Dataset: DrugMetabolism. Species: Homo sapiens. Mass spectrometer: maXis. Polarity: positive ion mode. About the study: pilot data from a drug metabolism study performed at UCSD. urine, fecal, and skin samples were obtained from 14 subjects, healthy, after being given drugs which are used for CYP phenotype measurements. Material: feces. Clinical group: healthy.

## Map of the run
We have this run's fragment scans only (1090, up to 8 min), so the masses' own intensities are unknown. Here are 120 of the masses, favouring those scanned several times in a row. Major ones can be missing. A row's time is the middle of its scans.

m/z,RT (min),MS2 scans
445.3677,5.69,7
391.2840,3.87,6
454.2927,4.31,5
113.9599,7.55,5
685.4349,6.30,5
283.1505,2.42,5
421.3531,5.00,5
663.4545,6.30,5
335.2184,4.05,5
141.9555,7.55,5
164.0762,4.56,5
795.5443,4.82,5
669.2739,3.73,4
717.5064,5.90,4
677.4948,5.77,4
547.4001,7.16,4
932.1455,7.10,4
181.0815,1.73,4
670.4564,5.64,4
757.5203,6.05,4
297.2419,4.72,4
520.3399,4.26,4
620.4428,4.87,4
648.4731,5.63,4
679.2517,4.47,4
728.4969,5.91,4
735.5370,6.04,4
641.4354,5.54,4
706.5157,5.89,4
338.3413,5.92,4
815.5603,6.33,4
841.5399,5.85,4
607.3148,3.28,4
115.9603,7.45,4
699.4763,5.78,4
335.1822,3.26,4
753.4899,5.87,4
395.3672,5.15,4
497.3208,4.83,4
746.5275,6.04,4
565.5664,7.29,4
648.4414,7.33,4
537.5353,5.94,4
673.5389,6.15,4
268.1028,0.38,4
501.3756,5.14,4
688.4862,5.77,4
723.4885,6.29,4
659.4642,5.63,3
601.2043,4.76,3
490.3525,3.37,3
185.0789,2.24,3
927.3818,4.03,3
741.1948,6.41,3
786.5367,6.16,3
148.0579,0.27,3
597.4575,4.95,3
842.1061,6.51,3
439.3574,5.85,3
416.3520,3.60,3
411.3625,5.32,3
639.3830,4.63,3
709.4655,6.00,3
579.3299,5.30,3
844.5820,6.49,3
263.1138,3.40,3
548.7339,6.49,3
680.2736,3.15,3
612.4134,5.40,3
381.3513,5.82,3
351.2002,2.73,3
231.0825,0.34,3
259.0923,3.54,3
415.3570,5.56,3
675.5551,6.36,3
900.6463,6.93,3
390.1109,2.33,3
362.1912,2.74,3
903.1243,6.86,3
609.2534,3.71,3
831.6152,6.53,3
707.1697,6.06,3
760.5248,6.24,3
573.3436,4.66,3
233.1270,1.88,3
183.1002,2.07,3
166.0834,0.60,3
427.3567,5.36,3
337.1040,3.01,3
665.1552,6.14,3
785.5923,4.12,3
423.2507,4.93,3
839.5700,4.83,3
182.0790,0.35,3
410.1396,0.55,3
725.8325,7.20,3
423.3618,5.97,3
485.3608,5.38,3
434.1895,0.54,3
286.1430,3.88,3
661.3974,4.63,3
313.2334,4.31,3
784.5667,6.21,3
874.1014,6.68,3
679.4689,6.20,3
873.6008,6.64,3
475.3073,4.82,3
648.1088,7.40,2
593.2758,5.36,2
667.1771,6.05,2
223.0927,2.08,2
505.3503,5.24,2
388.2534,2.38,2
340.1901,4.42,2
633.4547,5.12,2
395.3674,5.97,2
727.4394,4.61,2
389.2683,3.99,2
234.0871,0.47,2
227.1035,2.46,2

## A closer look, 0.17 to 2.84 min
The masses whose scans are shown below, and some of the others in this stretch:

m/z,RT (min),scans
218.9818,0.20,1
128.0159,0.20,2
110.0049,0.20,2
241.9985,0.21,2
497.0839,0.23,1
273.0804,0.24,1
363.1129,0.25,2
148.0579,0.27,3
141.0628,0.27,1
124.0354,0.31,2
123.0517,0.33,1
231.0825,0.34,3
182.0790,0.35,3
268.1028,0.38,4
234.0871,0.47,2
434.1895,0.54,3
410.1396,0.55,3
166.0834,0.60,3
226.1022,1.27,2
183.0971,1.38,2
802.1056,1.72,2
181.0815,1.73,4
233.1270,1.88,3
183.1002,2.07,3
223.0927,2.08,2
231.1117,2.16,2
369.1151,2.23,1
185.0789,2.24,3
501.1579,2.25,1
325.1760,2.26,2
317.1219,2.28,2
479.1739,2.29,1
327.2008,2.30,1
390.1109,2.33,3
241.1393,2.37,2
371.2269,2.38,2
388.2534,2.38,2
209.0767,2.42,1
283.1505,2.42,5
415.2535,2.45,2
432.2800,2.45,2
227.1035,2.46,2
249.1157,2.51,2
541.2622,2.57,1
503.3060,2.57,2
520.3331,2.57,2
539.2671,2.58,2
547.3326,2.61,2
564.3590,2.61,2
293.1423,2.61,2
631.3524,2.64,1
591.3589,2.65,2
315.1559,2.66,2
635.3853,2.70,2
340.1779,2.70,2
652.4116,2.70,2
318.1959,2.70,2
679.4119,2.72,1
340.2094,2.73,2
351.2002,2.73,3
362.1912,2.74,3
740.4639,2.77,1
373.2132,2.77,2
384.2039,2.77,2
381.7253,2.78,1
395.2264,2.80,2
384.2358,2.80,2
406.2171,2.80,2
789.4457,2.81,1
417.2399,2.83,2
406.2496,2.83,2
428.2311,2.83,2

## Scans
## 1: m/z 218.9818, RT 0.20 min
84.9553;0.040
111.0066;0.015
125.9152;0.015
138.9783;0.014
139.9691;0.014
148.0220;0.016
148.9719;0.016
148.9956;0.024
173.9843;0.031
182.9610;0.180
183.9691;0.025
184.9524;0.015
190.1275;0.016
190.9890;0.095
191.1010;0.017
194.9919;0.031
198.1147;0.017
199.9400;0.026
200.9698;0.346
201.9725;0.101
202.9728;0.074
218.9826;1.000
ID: Best ion formula, uncertain: C3H9O7P2+. (p = 0.61).
Fragment ions: 182.9610: C3H5O5P2+ loss of 2 H2O | 200.9698: C3H7O6P2+ loss of H2O | 218.9826: C3H9O7P2+ precursor

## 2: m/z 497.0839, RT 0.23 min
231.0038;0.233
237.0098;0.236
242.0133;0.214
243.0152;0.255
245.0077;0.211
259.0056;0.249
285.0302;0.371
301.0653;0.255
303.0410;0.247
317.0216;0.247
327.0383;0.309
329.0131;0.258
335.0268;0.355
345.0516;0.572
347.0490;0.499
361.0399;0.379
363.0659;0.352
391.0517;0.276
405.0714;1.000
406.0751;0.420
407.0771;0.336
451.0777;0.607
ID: Precursor loses CH2O2 to 451.0777, C6H10O5 to 335.0268, C6H12O6 to 317.0216. Tentative formulas, best first: C20H21N2O11S+ 0.19; C23H17N2O11+ 0.15.

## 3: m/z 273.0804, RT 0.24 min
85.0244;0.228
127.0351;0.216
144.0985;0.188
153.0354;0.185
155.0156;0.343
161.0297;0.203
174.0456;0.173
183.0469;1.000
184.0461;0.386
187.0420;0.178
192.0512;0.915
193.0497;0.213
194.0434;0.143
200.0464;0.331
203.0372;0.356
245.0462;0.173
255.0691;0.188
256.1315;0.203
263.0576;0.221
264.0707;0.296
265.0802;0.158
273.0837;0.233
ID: Precursor loses H2O to 255.0691, C2H4 to 245.0462. Tentative formulas, best first: C7H14N4NaO6+ 0.11.

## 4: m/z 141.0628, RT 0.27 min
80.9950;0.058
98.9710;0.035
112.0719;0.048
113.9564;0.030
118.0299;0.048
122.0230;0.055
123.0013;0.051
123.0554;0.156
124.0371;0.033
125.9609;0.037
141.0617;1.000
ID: Ion formula C4H10N2NaO2+; adduct and structure open. A better scan would help confirm this.

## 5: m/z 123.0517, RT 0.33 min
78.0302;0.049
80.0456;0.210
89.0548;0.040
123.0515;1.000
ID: Best ion formula, uncertain: CH7N4O3+. A better scan would help confirm this. (p = 0.83).
Possible structures for CH3N3O3 [M+NH4]+ (probability): Nitrourea, NC(=O)N[N+](=O)[O-] 0.13 | none of these 0.87

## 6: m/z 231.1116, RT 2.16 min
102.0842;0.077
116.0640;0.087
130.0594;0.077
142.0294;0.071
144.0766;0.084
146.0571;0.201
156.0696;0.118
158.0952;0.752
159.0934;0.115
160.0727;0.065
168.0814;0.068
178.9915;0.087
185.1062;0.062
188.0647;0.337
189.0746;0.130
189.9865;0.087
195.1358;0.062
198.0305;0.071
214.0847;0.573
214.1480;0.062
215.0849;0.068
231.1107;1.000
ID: Tentatively Tetrahydroharman-3-carboxylic acid, CC1NC(C(=O)O)Cc2c1[nH]c1ccccc21 or a related isomer (C13H14N2O2, [M+H]+).

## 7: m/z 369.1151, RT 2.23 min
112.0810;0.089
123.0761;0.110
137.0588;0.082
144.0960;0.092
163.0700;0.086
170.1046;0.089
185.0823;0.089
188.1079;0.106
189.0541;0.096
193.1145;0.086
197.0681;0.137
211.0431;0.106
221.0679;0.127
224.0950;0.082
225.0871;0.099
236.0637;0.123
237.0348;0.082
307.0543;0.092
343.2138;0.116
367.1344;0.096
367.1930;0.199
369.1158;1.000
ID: Ion formula C15H22NaO9+; adduct and structure open. This ion alone may not settle the call.

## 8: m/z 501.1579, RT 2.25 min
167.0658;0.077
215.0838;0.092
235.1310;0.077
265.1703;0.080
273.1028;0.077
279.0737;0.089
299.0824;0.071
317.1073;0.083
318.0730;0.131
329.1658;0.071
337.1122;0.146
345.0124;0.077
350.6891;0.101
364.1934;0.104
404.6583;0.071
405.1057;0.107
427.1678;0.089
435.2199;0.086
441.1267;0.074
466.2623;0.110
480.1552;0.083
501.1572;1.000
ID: Best ion formula, uncertain: C20H30NaO13+. A better scan would help confirm this.

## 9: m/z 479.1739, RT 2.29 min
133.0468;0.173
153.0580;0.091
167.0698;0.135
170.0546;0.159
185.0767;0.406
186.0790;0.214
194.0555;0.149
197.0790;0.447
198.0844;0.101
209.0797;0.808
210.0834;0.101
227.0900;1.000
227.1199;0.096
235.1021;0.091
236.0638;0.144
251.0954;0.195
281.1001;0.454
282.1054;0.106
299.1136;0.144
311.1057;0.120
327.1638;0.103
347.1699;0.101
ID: Likely Kelampayoside A, COc1cc(OC2OC(COC3OCC(O)(CO)C3O)C(O)C(O)C2O)cc(OC)c1OC or a close isomer (C20H30O13, [M+H]+). (p = 0.84).
Possible structures for C20H30O13 [M+H]+ (probability): Kelampayoside A, COc1cc(OC2OC(COC3OCC(O)(CO)C3O)C(O)C(O)C2O)cc(OC)c1OC 0.23 | COc1cc(OC2OC(COC3OCC(O)C(O)C3O)C(O)C(O)C2O)cc(OC)c1OC 0.03 | none of these 0.74
Fragment ions: 167.0698: C9H11O3+ | 197.0790: C10H13O4+ | 209.0797: C11H13O4+ | 227.0900: C11H15O5+ | 281.1001: C14H17O6+ | 299.1136: C14H19O7+ | 327.1638: C13H27O9+ | 347.1699: C16H27O8+

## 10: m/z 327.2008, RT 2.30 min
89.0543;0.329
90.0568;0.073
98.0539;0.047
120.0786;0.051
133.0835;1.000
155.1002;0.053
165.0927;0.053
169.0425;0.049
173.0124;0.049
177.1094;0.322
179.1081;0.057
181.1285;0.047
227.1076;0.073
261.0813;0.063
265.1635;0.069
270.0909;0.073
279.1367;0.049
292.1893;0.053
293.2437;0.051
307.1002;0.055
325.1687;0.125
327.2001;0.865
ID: Best ion formula, uncertain: C18H31O3S+. Some main peaks are unassigned, so the spectrum may be mixed.

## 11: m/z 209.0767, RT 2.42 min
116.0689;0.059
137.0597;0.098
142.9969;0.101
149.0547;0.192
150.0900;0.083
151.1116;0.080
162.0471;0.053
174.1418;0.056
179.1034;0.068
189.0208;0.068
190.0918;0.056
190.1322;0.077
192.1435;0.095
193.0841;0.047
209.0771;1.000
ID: Best ion formula, uncertain: C9H14NaO4+. A better scan would help confirm this.

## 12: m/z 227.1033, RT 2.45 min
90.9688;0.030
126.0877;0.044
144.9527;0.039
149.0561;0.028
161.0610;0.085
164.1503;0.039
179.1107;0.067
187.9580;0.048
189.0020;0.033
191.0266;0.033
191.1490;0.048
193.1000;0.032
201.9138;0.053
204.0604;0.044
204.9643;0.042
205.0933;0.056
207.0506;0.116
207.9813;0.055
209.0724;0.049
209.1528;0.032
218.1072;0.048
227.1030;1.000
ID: Best ion formula, uncertain: C13H16NaO2+. This ion alone may not settle the call.

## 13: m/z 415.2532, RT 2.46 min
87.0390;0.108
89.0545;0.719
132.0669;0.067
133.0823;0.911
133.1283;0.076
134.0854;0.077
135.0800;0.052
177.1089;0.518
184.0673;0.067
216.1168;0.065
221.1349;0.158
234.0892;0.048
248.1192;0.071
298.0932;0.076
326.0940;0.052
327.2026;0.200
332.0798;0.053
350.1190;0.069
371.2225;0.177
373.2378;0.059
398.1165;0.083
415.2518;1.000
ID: Ion formula C18H39O10+; adduct and structure open. A better scan would help confirm this. Some main peaks are unassigned, so the spectrum may be mixed.

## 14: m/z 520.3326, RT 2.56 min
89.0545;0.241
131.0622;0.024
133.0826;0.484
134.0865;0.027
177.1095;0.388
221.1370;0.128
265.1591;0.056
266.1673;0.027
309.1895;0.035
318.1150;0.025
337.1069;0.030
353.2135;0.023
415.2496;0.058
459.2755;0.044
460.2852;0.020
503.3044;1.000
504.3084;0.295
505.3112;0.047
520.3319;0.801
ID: Likely undecaethylene glycol, OCCOCCOCCOCCOCCOCCOCCOCCOCCOCCOCCO (C22H46O12, [M+NH4]+). A better scan would help confirm this. (p = 0.82).
Possible structures for C22H46O12 [M+NH4]+ (probability): undecaethylene glycol, OCCOCCOCCOCCOCCOCCOCCOCCOCCOCCOCCO 0.82 | none of these 0.18
Fragment ions: 177.1095: C8H17O4+ (piece *CCOCCOCCOCCO) | 221.1370: C10H21O5+ (piece *CCOCCOCCOCCOCCO) | 265.1591: C19H21O+ | 415.2496: C18H39O10+ (piece *OCCOCCOCCOCCOCCOCCOCCOCCOCCO) | 459.2755: C20H43O11+ (piece *OCCOCCOCCOCCOCCOCCOCCOCCOCCOCCO) | 503.3044: C22H47O12+ loss of NH3 | 520.3319: C22H50NO12+ precursor

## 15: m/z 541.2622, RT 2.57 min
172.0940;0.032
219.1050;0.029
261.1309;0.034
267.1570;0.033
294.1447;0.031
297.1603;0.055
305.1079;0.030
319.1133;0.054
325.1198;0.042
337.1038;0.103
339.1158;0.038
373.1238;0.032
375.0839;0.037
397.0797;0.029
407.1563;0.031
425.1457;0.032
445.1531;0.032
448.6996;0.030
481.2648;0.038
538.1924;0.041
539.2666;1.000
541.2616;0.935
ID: Elutes with scan 14, and the two masses fit one molecule, C22H46O12, as [M+NH4]+ there and [M+K]+ here. That would make the ion C22H46KO12+.

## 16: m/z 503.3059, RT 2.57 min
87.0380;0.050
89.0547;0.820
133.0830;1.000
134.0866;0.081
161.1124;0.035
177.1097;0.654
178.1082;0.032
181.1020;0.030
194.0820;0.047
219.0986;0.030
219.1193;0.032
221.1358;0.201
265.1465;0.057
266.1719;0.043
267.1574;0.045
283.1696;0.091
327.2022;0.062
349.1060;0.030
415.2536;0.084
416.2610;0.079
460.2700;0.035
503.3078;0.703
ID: Appears at about the same time as scan 14, and together they fit one molecule, C22H46O12, as [M+NH4]+ there and [M+H]+ here. That would make the ion C22H47O12+.

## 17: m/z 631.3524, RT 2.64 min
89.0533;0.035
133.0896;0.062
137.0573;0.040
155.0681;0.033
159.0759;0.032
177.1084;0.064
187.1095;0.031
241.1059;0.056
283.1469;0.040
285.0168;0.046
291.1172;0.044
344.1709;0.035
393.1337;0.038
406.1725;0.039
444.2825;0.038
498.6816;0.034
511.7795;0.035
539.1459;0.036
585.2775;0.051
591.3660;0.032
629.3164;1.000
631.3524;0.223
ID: Best ion formula, uncertain: C28H55O15+. This ion alone may not settle the call. Some main peaks are unassigned, so the spectrum may be mixed.

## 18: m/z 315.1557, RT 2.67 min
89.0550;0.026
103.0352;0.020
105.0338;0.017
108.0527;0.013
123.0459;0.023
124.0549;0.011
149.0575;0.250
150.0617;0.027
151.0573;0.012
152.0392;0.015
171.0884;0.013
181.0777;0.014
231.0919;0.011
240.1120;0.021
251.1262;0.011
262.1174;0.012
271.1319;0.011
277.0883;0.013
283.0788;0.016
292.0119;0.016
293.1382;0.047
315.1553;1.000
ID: C19H23O4+; most likely C19H22O4 as [M+H]+. No structure assigned. (p = 0.89). Likely class: Benzene and substituted derivatives. A better scan would help confirm this.
Fragment ions: 105.0338: C7H5O+ | 149.0575: C9H9O2+ | 251.1262: C14H19O4+ loss of C5H4 | 271.1319: C17H19O3+ loss of C2H4O | 315.1553: C19H23O4+ precursor

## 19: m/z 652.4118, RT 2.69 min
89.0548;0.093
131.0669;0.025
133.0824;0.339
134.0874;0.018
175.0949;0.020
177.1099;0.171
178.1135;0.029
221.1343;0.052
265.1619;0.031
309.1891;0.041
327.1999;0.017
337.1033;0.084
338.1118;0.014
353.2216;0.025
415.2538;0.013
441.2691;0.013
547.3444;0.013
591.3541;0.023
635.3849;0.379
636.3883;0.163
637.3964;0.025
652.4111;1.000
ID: Likely HO-PEG14-OH, OCCOCCOCCOCCOCCOCCOCCOCCOCCOCCOCCOCCOCCOCCO (C28H58O15, [M+NH4]+).

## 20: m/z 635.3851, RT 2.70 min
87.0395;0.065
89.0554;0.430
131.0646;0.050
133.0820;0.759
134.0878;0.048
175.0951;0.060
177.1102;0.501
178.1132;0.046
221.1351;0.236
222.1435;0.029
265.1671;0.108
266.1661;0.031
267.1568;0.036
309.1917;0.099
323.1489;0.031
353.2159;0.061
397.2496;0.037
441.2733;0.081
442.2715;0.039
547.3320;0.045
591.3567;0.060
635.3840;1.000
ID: Appears at about the same time as scan 19, and together they fit one molecule, C28H58O15, as [M+NH4]+ there and [M+H]+ here. That would make the ion C28H59O15+.

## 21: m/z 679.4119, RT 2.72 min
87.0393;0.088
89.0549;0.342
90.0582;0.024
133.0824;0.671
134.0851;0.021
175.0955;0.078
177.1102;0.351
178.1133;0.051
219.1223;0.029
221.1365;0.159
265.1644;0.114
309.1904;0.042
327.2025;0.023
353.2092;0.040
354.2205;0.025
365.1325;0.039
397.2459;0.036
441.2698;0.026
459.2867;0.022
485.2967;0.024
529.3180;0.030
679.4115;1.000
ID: Ion formula C30H63O16+; adduct and structure open.

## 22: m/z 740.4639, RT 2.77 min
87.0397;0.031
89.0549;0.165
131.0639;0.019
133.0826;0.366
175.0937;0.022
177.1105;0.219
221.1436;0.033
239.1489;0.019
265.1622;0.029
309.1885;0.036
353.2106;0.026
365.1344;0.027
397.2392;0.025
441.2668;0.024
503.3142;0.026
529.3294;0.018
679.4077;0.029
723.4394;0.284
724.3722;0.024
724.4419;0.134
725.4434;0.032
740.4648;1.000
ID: Best ion formula, uncertain: C32H70NO17+. A better scan would help confirm this.

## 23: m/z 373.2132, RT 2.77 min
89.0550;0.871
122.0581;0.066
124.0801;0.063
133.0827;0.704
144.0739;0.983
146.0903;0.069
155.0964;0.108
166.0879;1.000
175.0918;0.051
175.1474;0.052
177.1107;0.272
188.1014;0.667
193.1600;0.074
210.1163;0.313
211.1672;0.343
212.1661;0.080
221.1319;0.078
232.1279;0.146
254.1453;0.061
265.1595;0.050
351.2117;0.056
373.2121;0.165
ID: Probably not a sample metabolite as such: magnesium adduct ion, MgC11H33N4O8+. (p = 0.58)

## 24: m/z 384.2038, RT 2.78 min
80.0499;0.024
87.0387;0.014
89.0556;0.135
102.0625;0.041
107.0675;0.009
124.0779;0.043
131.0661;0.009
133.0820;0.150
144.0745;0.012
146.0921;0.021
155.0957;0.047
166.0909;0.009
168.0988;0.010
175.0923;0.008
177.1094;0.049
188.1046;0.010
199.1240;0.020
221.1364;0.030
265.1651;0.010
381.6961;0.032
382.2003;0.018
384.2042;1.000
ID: Best ion formula, uncertain: C19H30NO7+. This spectrum alone may not be enough to confirm it.

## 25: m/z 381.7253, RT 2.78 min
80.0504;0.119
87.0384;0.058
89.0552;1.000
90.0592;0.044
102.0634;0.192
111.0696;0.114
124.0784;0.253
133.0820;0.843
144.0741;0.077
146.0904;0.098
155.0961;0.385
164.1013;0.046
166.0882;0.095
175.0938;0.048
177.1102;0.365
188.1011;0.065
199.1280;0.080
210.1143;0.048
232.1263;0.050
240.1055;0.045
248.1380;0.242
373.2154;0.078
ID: Fragments with one fitting formula: 146.0904 C5H12N3O2+, 80.0504 C5H6N+.

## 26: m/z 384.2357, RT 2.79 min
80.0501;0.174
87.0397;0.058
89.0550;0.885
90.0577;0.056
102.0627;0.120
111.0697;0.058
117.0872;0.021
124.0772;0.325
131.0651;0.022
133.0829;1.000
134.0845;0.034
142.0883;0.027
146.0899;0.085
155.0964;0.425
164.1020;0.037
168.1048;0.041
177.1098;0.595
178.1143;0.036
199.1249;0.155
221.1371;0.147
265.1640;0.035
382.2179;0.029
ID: Ion formula C18H35NNaO6+; adduct and structure open. This ion alone may not settle the call. Some main peaks are unassigned, so the spectrum may be mixed.

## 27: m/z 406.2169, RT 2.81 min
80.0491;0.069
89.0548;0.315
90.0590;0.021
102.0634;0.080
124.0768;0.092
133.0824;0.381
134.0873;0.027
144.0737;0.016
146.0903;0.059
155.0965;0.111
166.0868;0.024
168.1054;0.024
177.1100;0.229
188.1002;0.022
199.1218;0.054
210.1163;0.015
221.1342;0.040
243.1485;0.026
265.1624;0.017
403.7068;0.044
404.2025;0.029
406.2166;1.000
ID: Fragments with one fitting formula: 146.0903 C5H12N3O2+, 124.0768 C7H10NO+.

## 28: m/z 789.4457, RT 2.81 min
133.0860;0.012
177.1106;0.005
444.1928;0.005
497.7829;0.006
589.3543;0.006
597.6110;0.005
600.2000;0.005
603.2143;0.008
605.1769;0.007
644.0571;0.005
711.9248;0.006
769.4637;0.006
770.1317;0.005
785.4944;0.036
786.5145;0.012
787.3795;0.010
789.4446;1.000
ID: Best ion formula, uncertain: C41H66NaO13+. A better scan would help confirm this.

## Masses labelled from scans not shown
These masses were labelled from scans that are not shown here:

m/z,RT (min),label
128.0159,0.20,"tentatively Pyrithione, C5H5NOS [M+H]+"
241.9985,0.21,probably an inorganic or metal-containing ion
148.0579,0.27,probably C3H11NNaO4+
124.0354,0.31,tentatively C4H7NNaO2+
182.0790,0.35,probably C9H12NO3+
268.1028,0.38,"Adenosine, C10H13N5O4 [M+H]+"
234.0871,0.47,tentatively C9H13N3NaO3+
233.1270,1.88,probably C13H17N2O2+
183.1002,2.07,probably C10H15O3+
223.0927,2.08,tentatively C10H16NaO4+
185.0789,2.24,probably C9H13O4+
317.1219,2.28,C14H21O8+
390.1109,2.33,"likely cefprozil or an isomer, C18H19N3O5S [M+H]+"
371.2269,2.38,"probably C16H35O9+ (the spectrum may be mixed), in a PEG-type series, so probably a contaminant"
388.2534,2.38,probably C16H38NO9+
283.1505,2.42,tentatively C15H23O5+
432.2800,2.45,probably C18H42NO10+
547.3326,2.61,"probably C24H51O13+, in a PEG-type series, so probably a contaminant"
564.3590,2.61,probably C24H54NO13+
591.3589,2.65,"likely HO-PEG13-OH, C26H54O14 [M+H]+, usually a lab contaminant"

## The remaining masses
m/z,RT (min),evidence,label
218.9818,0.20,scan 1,tentatively C3H9O7P2+
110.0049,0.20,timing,probably [M+H-H2O]+ of the molecule that gives 128.0159 (tentatively Pyrithione)
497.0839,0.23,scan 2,unlabelled
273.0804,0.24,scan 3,unlabelled
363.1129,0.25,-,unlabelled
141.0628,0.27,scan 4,probably C4H10N2NaO2+
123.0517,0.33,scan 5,tentatively CH7N4O3+
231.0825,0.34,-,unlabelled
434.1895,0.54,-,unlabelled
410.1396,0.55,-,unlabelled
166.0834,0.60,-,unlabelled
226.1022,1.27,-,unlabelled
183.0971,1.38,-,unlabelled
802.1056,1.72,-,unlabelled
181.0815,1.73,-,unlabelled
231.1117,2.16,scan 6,"tentatively Tetrahydroharman-3-carboxylic acid or an isomer, C13H14N2O2 [M+H]+"
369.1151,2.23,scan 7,probably C15H22NaO9+
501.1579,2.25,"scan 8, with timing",probably [M+Na]+ of the molecule that gives 479.1739 (likely Kelampayoside A or an isomer)
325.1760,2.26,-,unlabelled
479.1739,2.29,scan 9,"likely Kelampayoside A or an isomer, C20H30O13 [M+H]+"
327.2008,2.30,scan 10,"tentatively C18H31O3S+ (the spectrum may be mixed), in a PEG-type series, so probably a contaminant"
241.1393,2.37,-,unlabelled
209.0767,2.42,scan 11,tentatively C9H14NaO4+
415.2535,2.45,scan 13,"probably C18H39O10+ (the spectrum may be mixed), in a PEG-type series, so probably a contaminant"
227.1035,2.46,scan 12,tentatively C13H16NaO2+
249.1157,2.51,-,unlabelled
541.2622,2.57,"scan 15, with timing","probably [M+K]+ of the molecule that gives 520.3331 (likely undecaethylene glycol), usually a lab contaminant"
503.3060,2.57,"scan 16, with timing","probably [M+H]+ of the molecule that gives 520.3331 (likely undecaethylene glycol), usually a lab contaminant"
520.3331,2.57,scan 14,"likely undecaethylene glycol, C22H46O12 [M+NH4]+, usually a lab contaminant"
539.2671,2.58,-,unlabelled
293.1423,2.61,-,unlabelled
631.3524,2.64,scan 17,tentatively C28H55O15+ (the spectrum may be mixed)
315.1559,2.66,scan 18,probably C19H22O4 [M+H]+
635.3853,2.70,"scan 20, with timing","probably [M+H]+ of the molecule that gives 652.4116 (likely HO-PEG14-OH), usually a lab contaminant"
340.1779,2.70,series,"likely a PEG-type polymer or detergent, in a series with steps of C2H4O"
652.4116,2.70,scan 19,"likely HO-PEG14-OH, C28H58O15 [M+NH4]+, usually a lab contaminant"
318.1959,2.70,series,"likely a PEG-type polymer or detergent, in a series with steps of C2H4O"
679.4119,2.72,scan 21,"probably C30H63O16+, in a PEG-type series, so probably a contaminant"
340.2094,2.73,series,"likely a PEG-type polymer or detergent, in a series with steps of C2H4O"
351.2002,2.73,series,"likely a PEG-type polymer or detergent, in a series with steps of C2H4O"
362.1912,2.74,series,"likely a PEG-type polymer or detergent, in a series with steps of C2H4O"
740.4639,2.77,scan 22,tentatively C32H70NO17+
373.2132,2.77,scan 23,"probably a magnesium adduct ion, in a PEG-type series, so probably a contaminant"
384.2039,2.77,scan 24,"tentatively C19H30NO7+, in a PEG-type series, so probably a contaminant"
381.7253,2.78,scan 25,unlabelled
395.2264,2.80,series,"likely a PEG-type polymer or detergent, in a series with steps of C2H4O"
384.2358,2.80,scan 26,"probably C18H35NNaO6+ (the spectrum may be mixed), in a PEG-type series, so probably a contaminant"
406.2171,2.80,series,"likely a PEG-type polymer or detergent, in a series with steps of C2H4O"
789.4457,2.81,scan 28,tentatively C41H66NaO13+
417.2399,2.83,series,"likely a PEG-type polymer or detergent, in a series with steps of C2H4O"
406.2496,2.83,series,"likely a PEG-type polymer or detergent, in a series with steps of C2H4O"
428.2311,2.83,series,"likely a PEG-type polymer or detergent, in a series with steps of C2H4O"

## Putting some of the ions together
- At 0.20 min, 2 masses probably come from one molecule, tentatively Pyrithione (C5H5NOS): 128.0159 [M+H]+ and 110.0049 [M+H-H2O]+.
- At 2.29 min, 2 masses probably come from one molecule, likely Kelampayoside A or an isomer (C20H30O13): 479.1739 [M+H]+ and 501.1579 [M+Na]+.
- At 2.57 min, 3 masses probably come from one molecule, likely undecaethylene glycol (C22H46O12), usually a lab contaminant: 520.3331 [M+NH4]+, 503.3060 [M+H]+ and 541.2622 [M+K]+.
- At 2.70 min, 2 masses probably come from one molecule, likely HO-PEG14-OH (C28H58O15), usually a lab contaminant: 652.4116 [M+NH4]+ and 635.3853 [M+H]+.